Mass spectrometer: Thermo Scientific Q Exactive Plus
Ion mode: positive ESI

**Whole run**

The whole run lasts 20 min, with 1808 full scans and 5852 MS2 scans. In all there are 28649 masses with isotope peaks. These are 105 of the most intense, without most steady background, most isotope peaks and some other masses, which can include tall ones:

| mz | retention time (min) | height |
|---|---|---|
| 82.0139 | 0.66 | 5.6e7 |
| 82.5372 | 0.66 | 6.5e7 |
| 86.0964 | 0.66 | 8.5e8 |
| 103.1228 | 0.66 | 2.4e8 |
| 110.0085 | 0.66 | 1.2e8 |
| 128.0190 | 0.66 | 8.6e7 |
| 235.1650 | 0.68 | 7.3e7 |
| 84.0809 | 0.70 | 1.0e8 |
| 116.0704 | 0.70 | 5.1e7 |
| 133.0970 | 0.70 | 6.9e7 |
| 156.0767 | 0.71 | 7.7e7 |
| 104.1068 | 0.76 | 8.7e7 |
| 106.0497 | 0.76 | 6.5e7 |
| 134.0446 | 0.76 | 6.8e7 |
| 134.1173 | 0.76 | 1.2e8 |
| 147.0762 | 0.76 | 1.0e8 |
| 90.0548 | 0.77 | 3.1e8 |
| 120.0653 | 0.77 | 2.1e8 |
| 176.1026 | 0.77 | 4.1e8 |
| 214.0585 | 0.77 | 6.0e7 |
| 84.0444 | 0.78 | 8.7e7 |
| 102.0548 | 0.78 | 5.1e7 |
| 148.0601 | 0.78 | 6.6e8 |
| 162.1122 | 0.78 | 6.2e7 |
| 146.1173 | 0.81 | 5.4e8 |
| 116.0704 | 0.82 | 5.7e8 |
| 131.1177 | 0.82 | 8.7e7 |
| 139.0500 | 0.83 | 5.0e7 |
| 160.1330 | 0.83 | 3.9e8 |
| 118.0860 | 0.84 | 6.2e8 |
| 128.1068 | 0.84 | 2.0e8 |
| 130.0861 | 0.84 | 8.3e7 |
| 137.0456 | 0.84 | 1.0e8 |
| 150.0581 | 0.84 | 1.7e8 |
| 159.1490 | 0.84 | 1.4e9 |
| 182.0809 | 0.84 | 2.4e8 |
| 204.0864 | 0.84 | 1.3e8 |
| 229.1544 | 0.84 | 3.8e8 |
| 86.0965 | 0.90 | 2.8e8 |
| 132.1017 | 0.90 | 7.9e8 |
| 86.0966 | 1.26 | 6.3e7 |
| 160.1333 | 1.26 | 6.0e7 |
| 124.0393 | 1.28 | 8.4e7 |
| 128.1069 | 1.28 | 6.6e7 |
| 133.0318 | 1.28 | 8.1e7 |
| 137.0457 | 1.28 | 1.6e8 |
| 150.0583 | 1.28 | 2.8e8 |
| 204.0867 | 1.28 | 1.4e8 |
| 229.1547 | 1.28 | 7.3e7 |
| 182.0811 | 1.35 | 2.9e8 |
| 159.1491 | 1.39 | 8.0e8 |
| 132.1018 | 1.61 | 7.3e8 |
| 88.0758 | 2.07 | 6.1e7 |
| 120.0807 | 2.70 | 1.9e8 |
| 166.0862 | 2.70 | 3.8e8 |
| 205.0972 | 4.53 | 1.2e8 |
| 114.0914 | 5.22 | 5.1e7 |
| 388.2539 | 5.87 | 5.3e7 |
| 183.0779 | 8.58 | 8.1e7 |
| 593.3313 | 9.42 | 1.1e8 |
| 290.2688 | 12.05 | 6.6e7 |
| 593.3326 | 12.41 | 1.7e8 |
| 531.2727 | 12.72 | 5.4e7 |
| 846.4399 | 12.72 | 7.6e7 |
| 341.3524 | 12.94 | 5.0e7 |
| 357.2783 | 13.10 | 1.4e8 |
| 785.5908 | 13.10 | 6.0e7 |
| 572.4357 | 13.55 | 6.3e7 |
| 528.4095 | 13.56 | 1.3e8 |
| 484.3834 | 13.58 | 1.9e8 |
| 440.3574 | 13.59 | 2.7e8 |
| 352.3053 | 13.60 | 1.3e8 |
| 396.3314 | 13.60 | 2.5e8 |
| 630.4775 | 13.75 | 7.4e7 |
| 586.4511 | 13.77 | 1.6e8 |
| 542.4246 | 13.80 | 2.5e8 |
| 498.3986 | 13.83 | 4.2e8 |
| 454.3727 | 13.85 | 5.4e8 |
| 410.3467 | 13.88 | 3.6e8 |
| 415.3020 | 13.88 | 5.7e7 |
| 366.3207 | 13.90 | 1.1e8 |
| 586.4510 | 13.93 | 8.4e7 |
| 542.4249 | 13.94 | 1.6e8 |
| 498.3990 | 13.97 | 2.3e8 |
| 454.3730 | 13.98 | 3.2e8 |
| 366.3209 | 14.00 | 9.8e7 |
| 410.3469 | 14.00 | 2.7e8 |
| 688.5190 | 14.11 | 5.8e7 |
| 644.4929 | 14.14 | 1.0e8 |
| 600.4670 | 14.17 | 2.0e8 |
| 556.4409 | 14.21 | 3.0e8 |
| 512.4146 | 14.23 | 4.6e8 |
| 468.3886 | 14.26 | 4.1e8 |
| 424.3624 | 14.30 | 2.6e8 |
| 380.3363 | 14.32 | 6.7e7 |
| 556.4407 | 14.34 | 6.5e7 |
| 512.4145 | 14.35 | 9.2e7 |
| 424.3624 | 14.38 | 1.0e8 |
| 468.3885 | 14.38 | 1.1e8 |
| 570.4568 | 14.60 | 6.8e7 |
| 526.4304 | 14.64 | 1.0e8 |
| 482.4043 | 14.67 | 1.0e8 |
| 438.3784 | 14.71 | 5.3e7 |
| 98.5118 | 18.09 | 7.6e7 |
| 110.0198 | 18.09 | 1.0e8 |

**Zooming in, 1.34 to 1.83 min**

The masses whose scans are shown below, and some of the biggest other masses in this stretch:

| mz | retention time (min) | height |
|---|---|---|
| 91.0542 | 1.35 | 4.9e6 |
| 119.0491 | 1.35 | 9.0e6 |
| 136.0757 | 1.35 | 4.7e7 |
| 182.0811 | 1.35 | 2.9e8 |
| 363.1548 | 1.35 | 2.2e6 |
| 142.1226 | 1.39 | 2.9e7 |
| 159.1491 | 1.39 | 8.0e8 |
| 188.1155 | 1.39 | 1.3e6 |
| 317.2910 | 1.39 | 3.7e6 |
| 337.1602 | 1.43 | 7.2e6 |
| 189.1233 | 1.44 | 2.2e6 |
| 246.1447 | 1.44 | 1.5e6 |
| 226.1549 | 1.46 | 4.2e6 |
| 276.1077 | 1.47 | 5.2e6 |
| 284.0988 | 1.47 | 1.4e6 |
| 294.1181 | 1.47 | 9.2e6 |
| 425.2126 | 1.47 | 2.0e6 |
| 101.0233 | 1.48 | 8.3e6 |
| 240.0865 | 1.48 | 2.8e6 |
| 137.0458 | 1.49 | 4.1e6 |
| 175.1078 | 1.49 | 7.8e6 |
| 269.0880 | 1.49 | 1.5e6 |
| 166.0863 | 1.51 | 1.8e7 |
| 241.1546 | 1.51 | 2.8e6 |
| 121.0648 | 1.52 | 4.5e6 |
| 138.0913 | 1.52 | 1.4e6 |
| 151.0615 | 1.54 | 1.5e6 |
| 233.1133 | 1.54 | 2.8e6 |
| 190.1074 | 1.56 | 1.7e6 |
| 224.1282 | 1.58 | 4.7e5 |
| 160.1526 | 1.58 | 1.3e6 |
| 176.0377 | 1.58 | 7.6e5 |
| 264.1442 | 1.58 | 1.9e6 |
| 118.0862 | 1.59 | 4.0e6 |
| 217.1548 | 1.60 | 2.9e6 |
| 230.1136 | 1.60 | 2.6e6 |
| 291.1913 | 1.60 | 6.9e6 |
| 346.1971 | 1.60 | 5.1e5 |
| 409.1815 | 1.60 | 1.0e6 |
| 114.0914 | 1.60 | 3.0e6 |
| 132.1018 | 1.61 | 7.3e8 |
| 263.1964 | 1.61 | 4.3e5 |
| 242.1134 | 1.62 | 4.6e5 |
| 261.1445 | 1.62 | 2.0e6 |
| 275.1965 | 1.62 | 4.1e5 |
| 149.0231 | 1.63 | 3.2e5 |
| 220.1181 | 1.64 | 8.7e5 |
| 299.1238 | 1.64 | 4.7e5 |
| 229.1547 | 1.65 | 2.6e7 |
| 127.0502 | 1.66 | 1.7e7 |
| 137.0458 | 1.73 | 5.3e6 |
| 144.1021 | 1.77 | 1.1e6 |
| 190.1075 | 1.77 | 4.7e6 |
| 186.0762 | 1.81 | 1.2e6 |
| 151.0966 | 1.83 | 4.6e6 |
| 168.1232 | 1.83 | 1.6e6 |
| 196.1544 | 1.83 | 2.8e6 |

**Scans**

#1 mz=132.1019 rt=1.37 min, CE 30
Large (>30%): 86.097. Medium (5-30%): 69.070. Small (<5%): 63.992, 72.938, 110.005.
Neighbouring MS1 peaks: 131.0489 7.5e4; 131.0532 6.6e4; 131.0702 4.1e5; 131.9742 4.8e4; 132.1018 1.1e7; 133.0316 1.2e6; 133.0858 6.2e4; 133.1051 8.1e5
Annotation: Ion C6H14NO2+, likely [M+H]+ of C6H13NO2; structure open. Likely class: Carboxylic acids and derivatives.
Structure candidates for C6H13NO2 [M+H]+, most likely first:
  Leucine, CC(C)CC(N)C(=O)O (34%)
  Norleucine, CCCCC(N)C(=O)O (8%)
  Isoleucine, CCC(C)C(N)C(=O)O (4%)
  not listed (54%)
Annotated peaks:
  69.070: C5H9+ (CH5NO2 lost)
  86.097: C5H12N+ (CH2O2 lost)

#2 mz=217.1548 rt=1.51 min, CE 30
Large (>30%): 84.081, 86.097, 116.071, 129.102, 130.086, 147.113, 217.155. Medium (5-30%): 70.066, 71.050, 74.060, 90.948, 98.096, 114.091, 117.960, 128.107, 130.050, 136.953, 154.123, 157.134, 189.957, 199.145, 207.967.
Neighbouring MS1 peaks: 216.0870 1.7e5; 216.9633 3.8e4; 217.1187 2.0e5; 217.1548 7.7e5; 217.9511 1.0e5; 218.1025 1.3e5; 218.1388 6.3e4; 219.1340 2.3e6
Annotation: Tentative: Lys-C4:0 (C10H20N2O3, [M+H]+), CCCC(=O)NC(CCCCN)C(=O)O, or a close isomer.
Annotated peaks:
  70.066: C4H8N+
  71.050: C4H7O+
  74.060: C3H8NO+
  84.081: C5H10N+
  86.097: C5H12N+
  116.071: C5H10NO2+
  129.102: C6H13N2O+ (C4H8O2 lost)
  130.086: C6H12NO2+ (C4H9NO lost)
  147.113: C6H15N2O2+ (C4H6O lost)
  154.123: C9H16NO+ (CH5NO2 lost)
  199.145: C10H19N2O2+ (H2O lost)
  217.155: precursor

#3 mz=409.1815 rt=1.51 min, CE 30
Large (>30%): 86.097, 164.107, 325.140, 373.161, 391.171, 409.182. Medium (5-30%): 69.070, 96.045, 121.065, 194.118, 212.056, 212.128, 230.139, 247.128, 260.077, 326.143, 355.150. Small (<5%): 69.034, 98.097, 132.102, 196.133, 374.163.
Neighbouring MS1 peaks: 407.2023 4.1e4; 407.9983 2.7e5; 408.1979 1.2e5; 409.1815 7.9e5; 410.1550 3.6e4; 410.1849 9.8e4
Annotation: Ion C16H29N2O10+, likely [M+H]+ of C16H28N2O10; structure open.
Structure candidates for C16H28N2O10 [M+H]+, most likely first:
  N-(1-deoxyfructos-1-yl)-isoleucyl-aspartate, CCC(C)C(NCC1(O)OCC(O)C(O)C1O)C(=O)NC(CC(=O)O)C(=O)O (24%)
  CC(C)CC(NCC(=O)C(O)C(O)C(O)CO)C(=O)NC(CC(=O)O)C(=O)O (in silico) (4%)
  not listed (72%)
Annotated peaks:
  69.070: C5H9+
  86.097: C5H12N+
  96.045: C5H6NO+
  98.097: C6H12N+
  121.065: C8H9O+
  164.107: C10H14NO+
  194.118: C11H16NO2+
  196.133: C11H18NO2+
  212.056: C9H10NO5+
  212.128: C11H18NO3+
  230.139: C11H20NO4+
  247.128: C10H19N2O5+
  260.077: C10H14NO7+
  325.140: C15H21N2O6+
  355.150: C16H23N2O7+ (3 H2O lost)
  373.161: C16H25N2O8+ (2 H2O lost)
  391.171: C16H27N2O9+ (H2O lost)
  409.182: precursor

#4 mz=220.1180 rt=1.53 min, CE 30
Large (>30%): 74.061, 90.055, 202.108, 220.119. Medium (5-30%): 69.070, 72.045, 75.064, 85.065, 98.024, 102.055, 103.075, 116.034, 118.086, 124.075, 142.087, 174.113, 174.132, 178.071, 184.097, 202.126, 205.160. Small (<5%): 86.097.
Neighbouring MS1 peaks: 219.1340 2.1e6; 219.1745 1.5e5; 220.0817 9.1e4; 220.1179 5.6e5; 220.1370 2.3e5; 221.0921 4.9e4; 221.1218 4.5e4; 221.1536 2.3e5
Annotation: Formula C9H17NO5, ion [M+H]+. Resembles pantothenic acid (OC(C(=O)NCCC(=O)O)C(C)(C)CO) but not peak for peak; possibly an isomer.
Annotated peaks:
  69.070: C5H9+
  72.045: C3H6NO+
  85.065: C5H9O+
  86.097: C5H12N+
  90.055: C3H8NO2+
  98.024: C4H4NO2+
  103.075: C5H11O2+
  116.034: C4H6NO3+
  124.075: C7H10NO+
  142.087: C7H12NO2+ (C2H6O3 lost)
  174.113: C8H16NO3+ (CH2O2 lost)
  184.097: C9H14NO3+ (2 H2O lost)
  202.108: C9H16NO4+ (H2O lost)
  220.119: precursor

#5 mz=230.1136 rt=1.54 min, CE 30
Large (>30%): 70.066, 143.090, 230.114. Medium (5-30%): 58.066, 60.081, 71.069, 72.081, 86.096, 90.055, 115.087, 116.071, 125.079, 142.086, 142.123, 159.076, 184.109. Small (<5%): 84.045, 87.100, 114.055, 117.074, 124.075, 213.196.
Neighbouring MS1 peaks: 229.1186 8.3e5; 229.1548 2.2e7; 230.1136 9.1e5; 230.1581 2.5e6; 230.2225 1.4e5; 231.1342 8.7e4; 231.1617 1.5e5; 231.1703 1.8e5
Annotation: Best ion formula, uncertain: C9H16N3O4+. This scan alone may not settle the call. The spectrum may be mixed.
Annotated peaks:
  58.066: C3H8N+
  60.081: C3H10N+
  70.066: C4H8N+
  72.081: C4H10N+
  84.045: C4H6NO+
  86.096: C5H12N+
  90.055: C3H8NO2+
  114.055: C5H8NO2+
  115.087: C5H11N2O+
  116.071: C5H10NO2+
  124.075: C7H10NO+
  142.086: C7H12NO2+ (C2H4N2O2 lost)
  142.123: C8H16NO+ (CN2O3 lost)
  159.076: C6H11N2O3+ (C3H5NO lost)
  230.114: precursor

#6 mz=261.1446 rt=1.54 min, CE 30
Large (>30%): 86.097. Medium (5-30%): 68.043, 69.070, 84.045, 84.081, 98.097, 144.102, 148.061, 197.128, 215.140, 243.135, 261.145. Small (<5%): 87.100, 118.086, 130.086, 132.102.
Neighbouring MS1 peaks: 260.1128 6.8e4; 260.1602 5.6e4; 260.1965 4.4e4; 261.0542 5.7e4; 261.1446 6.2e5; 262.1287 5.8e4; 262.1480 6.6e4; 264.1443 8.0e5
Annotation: [M+H]+ of C11H20N2O5. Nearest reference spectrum Leu-Glu, CC(C)CC(N)C(=O)NC(CCC(=O)O)C(=O)O; the fit is partial, so an isomer is as likely. Could also be Isoleucylglutamate (CCC(C)C(N)C(=O)NC(CCC(=O)O)C(=O)O).
Annotated peaks:
  69.070: C5H9+
  84.045: C4H6NO+
  84.081: C5H10N+
  86.097: C5H12N+
  118.086: C5H12NO2+
  130.086: C6H12NO2+
  148.061: C5H10NO4+
  215.140: C10H19N2O3+ (CH2O2 lost)
  243.135: C11H19N2O4+ (H2O lost)
  261.145: precursor

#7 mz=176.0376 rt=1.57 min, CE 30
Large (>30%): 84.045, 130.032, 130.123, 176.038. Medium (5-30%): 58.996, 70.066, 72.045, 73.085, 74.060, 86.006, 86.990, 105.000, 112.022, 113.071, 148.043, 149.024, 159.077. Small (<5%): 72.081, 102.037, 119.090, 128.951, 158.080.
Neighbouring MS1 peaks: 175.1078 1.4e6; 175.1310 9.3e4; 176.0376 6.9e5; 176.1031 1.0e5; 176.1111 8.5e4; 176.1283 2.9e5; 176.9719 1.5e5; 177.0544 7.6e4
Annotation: Best ion formula, uncertain: C6H10NO3S+.

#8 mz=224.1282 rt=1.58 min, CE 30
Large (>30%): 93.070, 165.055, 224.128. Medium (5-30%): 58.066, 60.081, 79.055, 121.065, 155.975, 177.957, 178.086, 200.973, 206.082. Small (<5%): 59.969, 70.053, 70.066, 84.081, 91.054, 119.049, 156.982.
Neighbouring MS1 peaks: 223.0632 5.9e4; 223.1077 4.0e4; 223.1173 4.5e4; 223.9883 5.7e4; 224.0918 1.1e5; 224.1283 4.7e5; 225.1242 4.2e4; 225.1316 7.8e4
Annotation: The ion is C12H18NO3+.
Annotated peaks:
  58.066: C3H8N+
  60.081: C3H10N+
  70.066: C4H8N+
  79.055: C6H7+
  84.081: C5H10N+
  91.054: C7H7+
  93.070: C7H9+
  119.049: C8H7O+
  121.065: C8H9O+
  165.055: C9H9O3+ (C3H9N lost)
  178.086: C10H12NO2+ (C2H6O lost)
  224.128: precursor

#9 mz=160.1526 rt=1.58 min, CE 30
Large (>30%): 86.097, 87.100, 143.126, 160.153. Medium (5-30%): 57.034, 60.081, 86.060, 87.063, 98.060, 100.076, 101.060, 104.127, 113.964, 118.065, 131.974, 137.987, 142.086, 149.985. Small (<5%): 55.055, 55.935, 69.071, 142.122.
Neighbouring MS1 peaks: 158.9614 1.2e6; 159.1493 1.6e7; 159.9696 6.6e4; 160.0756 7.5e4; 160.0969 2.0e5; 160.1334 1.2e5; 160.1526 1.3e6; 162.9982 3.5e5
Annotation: The ion is C8H19N2O+. The selected precursor is its M+1 isotope peak.

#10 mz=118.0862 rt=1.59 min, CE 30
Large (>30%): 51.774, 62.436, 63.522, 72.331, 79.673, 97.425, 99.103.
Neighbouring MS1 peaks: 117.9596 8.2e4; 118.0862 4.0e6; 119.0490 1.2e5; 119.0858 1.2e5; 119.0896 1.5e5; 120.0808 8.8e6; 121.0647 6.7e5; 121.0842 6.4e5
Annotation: Best ion formula, uncertain: C5H12NO2+. This scan alone may not settle the call. Much of the strong signal is not assigned to this ion.

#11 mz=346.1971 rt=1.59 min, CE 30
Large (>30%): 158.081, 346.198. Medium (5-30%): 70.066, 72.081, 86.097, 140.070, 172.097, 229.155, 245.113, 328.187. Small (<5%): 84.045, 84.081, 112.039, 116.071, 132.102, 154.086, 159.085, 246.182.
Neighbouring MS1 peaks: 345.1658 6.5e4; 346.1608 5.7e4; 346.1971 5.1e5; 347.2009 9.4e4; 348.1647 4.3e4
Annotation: Ion C15H28N3O6+, likely [M+H]+ of C15H27N3O6; structure open.
Structure candidates for C15H27N3O6 [M+H]+, most likely first:
  O=C(O)CCC(=O)NCCCCNCCCNC(=O)CCC(=O)O (in silico) (22%)
  not listed (78%)
Annotated peaks:
  70.066: C4H8N+
  72.081: C4H10N+
  84.081: C5H10N+
  86.097: C5H12N+
  112.039: C5H6NO2+
  140.070: C7H10NO2+
  154.086: C8H12NO2+
  158.081: C7H12NO3+
  172.097: C8H14NO3+
  229.155: C11H21N2O3+
  245.113: C10H17N2O5+
  246.182: C11H24N3O3+
  328.187: C15H26N3O5+ (H2O lost)
  346.198: precursor

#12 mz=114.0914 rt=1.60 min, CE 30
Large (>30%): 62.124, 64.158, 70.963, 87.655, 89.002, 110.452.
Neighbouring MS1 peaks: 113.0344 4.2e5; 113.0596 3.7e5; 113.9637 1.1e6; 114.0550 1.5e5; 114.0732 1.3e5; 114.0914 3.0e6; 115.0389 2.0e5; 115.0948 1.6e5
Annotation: The ion is C6H12NO+. This scan alone may not settle the call. Much of the strong signal is not assigned to this ion.

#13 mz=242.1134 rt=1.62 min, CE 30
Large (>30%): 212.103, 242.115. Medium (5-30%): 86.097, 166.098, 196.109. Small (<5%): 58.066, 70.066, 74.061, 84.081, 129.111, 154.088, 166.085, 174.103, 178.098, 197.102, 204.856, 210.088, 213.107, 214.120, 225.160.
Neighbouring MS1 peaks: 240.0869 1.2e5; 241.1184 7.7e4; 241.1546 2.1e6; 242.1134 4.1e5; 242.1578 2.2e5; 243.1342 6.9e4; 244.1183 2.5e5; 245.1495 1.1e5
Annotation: Ion C10H16N3O4+, likely [M+H]+ of C10H15N3O4; structure open.
Annotated peaks:
  84.081: C5H10N+
  86.097: C5H12N+
  166.098: C8H12N3O+ (C2H4O3 lost)
  196.109: C9H14N3O2+ (CH2O2 lost)
  212.103: C9H14N3O3+ (CH2O lost)
  242.115: precursor

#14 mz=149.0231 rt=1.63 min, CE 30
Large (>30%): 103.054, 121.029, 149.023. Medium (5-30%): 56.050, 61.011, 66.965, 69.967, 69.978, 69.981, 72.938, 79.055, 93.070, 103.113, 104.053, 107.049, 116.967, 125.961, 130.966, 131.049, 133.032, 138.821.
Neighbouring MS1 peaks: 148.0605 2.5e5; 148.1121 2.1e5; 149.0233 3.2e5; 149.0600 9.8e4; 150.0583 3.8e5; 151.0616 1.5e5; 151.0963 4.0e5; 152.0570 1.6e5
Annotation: The ion is C8H5O3+. This scan alone may not settle the call.

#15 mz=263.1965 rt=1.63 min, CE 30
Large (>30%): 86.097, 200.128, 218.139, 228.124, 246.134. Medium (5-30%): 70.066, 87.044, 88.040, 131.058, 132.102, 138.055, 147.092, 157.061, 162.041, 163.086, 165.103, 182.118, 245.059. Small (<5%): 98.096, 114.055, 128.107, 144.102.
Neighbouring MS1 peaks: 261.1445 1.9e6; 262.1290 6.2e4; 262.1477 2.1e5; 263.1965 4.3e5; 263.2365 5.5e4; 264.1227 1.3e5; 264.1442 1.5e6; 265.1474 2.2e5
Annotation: This mass peaks at the same time as that of scan 1, and together they fit one molecule, C6H13NO2, as [M+H]+ there and [2M+H]+ here. The ion is then C12H27N2O4+.
Structure candidates for C6H13NO2 [2M+H]+, most likely first:
  Leucine, CC(C)CC(N)C(=O)O (15%)
  Isoleucine, CCC(C)C(N)C(=O)O (10%)
  Norleucine, CCCCC(N)C(=O)O (8%)
  not listed (67%)
Annotated peaks:
  70.066: C4H8N+
  86.097: C5H12N+
  87.044: C4H7O2+
  88.040: C3H6NO2+
  98.096: C6H12N+
  114.055: C5H8NO2+
  128.107: C7H14NO+
  132.102: C6H14NO2+
  138.055: C7H8NO2+
  144.102: C7H14NO2+
  147.092: C9H11N2+
  165.103: C9H13N2O+
  182.118: C10H16NO2+
  200.128: C10H18NO3+
  218.139: C10H20NO4+ (C2H7N lost)

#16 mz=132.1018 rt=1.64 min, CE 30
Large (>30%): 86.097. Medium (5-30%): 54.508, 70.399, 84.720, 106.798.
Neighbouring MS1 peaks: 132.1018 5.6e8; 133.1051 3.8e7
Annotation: Ion C6H14NO2+, likely [M+H]+ of C6H13NO2; structure open. This scan alone may not settle the call.
Structure candidates for C6H13NO2 [M+H]+, most likely first:
  Isoleucine, CCC(C)C(N)C(=O)O (25%)
  Leucine, CC(C)CC(N)C(=O)O (5%)
  not listed (70%)
Annotated peaks:
  86.097: C5H12N+ (CH2O2 lost)

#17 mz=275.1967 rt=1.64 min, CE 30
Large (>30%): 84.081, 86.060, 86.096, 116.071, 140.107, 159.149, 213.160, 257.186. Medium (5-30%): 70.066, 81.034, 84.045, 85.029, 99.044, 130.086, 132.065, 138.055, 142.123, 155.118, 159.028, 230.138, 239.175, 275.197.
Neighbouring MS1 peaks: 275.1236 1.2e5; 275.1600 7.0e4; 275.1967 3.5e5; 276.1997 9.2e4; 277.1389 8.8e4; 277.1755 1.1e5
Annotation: Ion C13H27N2O4+, likely [M+H]+ of C13H26N2O4; structure open.
Annotated peaks:
  70.066: C4H8N+
  81.034: C5H5O+
  84.045: C4H6NO+
  84.081: C5H10N+
  85.029: C4H5O2+
  86.060: C4H8NO+
  86.096: C5H12N+
  99.044: C5H7O2+
  116.071: C5H10NO2+
  130.086: C6H12NO2+
  132.065: C5H10NO3+
  138.055: C7H8NO2+
  140.107: C8H14NO+
  142.123: C8H16NO+
  155.118: C8H15N2O+
  159.149: C8H19N2O+
  213.160: C11H21N2O2+ (C2H6O2 lost)
  230.138: C11H20NO4+ (C2H7N lost)
  239.175: C13H23N2O2+ (2 H2O lost)
  257.186: C13H25N2O3+ (H2O lost)
  275.197: precursor

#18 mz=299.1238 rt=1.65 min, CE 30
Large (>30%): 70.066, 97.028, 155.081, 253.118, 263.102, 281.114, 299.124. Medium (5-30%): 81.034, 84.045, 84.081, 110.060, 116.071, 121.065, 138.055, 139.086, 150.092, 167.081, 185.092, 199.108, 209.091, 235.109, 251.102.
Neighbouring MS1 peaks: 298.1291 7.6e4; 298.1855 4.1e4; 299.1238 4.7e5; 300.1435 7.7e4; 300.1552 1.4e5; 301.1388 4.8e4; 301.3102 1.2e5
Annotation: The ion is C13H19N2O6+.
Annotated peaks:
  70.066: C4H8N+
  81.034: C5H5O+
  84.045: C4H6NO+
  84.081: C5H10N+
  97.028: C5H5O2+
  110.060: C6H8NO+
  116.071: C5H10NO2+
  121.065: C8H9O+
  138.055: C7H8NO2+
  139.086: C7H11N2O+
  150.092: C9H12NO+
  155.081: C7H11N2O2+
  167.081: C8H11N2O2+
  185.092: C8H13N2O3+
  199.108: C9H15N2O3+
  209.091: C10H13N2O3+ (C3H6O3 lost)
  251.102: C12H15N2O4+ (CH4O2 lost)
  253.118: C12H17N2O4+ (CH2O2 lost)
  263.102: C13H15N2O4+ (2 H2O lost)
  281.114: C13H17N2O5+ (H2O lost)
  299.124: precursor

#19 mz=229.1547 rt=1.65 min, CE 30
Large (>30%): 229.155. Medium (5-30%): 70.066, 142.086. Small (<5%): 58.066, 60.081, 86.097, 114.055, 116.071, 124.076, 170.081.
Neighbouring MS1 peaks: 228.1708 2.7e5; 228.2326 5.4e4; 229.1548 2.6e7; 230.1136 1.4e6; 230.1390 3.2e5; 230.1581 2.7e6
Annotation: The ion is C11H21N2O3+. Likely class: Carboxylic acids and derivatives.
Annotated peaks:
  58.066: C3H8N+
  60.081: C3H10N+
  70.066: C4H8N+
  86.097: C5H12N+
  114.055: C5H8NO2+
  116.071: C5H10NO2+
  124.076: C7H10NO+
  142.086: C7H12NO2+ (C4H9NO lost)
  170.081: C8H12NO3+ (C3H9N lost)
  229.155: precursor

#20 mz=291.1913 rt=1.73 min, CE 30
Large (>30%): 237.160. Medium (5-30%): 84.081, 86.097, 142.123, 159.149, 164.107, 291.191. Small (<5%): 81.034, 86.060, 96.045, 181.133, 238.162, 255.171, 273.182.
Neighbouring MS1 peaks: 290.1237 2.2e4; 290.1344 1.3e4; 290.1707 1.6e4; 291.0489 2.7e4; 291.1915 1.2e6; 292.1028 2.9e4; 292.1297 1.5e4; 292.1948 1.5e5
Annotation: Best ion formula, uncertain: C13H27N2O5+.
Structure candidates for C13H26N2O5 [M+H]+, most likely first:
  CCC(=O)NCCCCCNCC(=O)C(O)C(O)CO (in silico) (13%)
  not listed (87%)
Annotated peaks:
  81.034: C5H5O+
  84.081: C5H10N+
  86.060: C4H8NO+
  86.097: C5H12N+
  142.123: C8H16NO+
  159.149: C8H19N2O+
  164.107: C10H14NO+
  237.160: C13H21N2O2+ (3 H2O lost)
  255.171: C13H23N2O3+ (2 H2O lost)
  273.182: C13H25N2O4+ (H2O lost)
  291.191: precursor

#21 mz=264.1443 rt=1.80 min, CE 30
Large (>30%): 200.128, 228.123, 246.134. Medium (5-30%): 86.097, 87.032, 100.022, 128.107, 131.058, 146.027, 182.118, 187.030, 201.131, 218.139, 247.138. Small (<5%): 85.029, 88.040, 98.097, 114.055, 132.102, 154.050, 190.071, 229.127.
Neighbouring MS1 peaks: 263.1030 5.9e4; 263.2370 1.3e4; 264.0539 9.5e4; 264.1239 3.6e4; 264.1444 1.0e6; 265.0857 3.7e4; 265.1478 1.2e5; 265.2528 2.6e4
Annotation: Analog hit: a known compound | CC(C)CC(NC(C=O)C(O)C(O)C(O)CO)C(=O)O | [M+H]+ | delta -30.0106 | -CH2O. (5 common, 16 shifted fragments) So [M+H]+ of C11H21NO6. The link is tentative.
Annotated peaks:
  85.029: C4H5O2+
  86.097: C5H12N+
  88.040: C3H6NO2+
  98.097: C6H12N+
  114.055: C5H8NO2+
  128.107: C7H14NO+
  132.102: C6H14NO2+
  182.118: C10H16NO2+
  190.071: C7H12NO5+ (C4H10O lost)
  200.128: C10H18NO3+ (CH2O2 + H2O lost)
  218.139: C10H20NO4+ (CH2O2 lost)
  228.123: C11H18NO4+ (2 H2O lost)
  246.134: C11H20NO5+ (H2O lost)

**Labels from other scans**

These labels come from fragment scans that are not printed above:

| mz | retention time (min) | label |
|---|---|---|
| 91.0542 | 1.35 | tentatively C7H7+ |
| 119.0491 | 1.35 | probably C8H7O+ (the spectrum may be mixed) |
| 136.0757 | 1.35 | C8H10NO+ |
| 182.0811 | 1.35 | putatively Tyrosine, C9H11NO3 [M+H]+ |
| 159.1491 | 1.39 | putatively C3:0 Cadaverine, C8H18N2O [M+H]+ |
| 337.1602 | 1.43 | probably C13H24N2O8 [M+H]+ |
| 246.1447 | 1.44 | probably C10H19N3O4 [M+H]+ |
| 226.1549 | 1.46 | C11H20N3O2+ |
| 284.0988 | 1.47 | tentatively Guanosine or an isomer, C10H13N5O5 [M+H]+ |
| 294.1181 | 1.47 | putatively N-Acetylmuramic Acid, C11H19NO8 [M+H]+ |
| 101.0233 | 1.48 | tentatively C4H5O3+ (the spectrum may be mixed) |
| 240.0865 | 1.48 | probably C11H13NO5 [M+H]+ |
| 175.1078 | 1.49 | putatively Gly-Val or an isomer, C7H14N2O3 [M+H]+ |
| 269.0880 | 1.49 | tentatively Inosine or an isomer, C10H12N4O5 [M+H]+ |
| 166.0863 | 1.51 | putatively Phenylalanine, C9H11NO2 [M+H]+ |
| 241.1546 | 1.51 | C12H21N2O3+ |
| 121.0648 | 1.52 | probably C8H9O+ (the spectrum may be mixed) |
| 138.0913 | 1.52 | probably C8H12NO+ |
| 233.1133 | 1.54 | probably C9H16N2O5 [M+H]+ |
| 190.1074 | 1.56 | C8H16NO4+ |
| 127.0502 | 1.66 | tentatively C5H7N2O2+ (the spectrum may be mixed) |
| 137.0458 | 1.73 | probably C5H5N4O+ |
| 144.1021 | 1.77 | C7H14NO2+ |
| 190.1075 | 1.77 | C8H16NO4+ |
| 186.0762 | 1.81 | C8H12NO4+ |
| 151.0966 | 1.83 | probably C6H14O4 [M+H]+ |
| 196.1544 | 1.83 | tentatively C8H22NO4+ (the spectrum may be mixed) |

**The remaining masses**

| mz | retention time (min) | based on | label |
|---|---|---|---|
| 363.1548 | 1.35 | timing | probably [2M+H]+ of the molecule that gives 182.0811 (putatively Tyrosine) |
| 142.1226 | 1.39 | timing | probably [M+H-NH3]+ of the molecule that gives 159.1491 (putatively C3:0 Cadaverine) |
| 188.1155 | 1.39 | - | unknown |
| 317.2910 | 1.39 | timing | probably [2M+H]+ of the molecule that gives 159.1491 (putatively C3:0 Cadaverine) |
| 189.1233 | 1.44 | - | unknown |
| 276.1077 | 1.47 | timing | probably [M+H-H2O]+ of the molecule that gives 294.1181 (putatively N-Acetylmuramic Acid) |
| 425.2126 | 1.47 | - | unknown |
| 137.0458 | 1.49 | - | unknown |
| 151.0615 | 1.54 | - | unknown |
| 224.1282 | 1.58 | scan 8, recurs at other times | C12H18NO3+ (perhaps background, or a peak's tail) |
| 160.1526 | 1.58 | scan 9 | perhaps an isotope peak of C8H19N2O+ |
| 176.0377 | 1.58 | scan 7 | tentatively C6H10NO3S+ |
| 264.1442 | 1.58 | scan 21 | probably C11H21NO6 [M+H]+ |
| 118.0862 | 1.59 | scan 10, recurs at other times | tentatively C5H12NO2+ (the spectrum may be mixed) (perhaps background, or a peak's tail) |
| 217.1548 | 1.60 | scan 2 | tentatively Lys-C4:0 or an isomer, C10H20N2O3 [M+H]+ |
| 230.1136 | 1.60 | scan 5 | tentatively C9H16N3O4+ (the spectrum may be mixed) |
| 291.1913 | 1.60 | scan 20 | tentatively C13H27N2O5+ |
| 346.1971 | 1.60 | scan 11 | probably C15H27N3O6 [M+H]+ |
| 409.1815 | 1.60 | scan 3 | probably C16H28N2O10 [M+H]+ |
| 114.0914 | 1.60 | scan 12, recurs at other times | probably C6H12NO+ (the spectrum may be mixed) (perhaps background, or a peak's tail) |
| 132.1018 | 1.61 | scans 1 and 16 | probably C6H13NO2 [M+H]+ |
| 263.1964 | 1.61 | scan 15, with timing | probably [2M+H]+ of the molecule that gives 132.1018 (C6H13NO2) |
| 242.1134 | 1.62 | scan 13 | probably C10H15N3O4 [M+H]+ |
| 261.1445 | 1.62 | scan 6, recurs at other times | tentatively Leu-Glu or an isomer, C11H20N2O5 [M+H]+ (perhaps background, or a peak's tail) |
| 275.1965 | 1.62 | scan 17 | probably C13H26N2O4 [M+H]+ |
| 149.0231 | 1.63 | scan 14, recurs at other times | probably C8H5O3+ (perhaps background, or a peak's tail) |
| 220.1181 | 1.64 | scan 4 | tentatively pantothenic acid or an isomer, C9H17NO5 [M+H]+ |
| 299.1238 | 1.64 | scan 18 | C13H19N2O6+ |
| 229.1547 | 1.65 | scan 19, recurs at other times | C11H21N2O3+ (perhaps background, or a peak's tail) |
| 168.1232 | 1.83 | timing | probably [M+NH4]+ of the molecule that gives 151.0966 (C6H14O4) |

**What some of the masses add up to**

- At 1.35 min, 2 masses probably come from one molecule, putatively Tyrosine (C9H11NO3): 182.0811 [M+H]+ and 363.1548 [2M+H]+.
- At 1.39 min, 3 masses probably come from one molecule, putatively C3:0 Cadaverine (C8H18N2O): 159.1491 [M+H]+, 317.2910 [2M+H]+ and 142.1226 [M+H-NH3]+.
- At 1.47 min, 2 masses probably come from one molecule, putatively N-Acetylmuramic Acid (C11H19NO8): 294.1181 [M+H]+ and 276.1077 [M+H-H2O]+.
- At 1.61 min, 2 masses probably come from one molecule, C6H13NO2: 132.1018 [M+H]+ and 263.1964 [2M+H]+.
- At 1.83 min, 2 masses probably come from one molecule, C6H14O4: 151.0966 [M+H]+ and 168.1232 [M+NH4]+.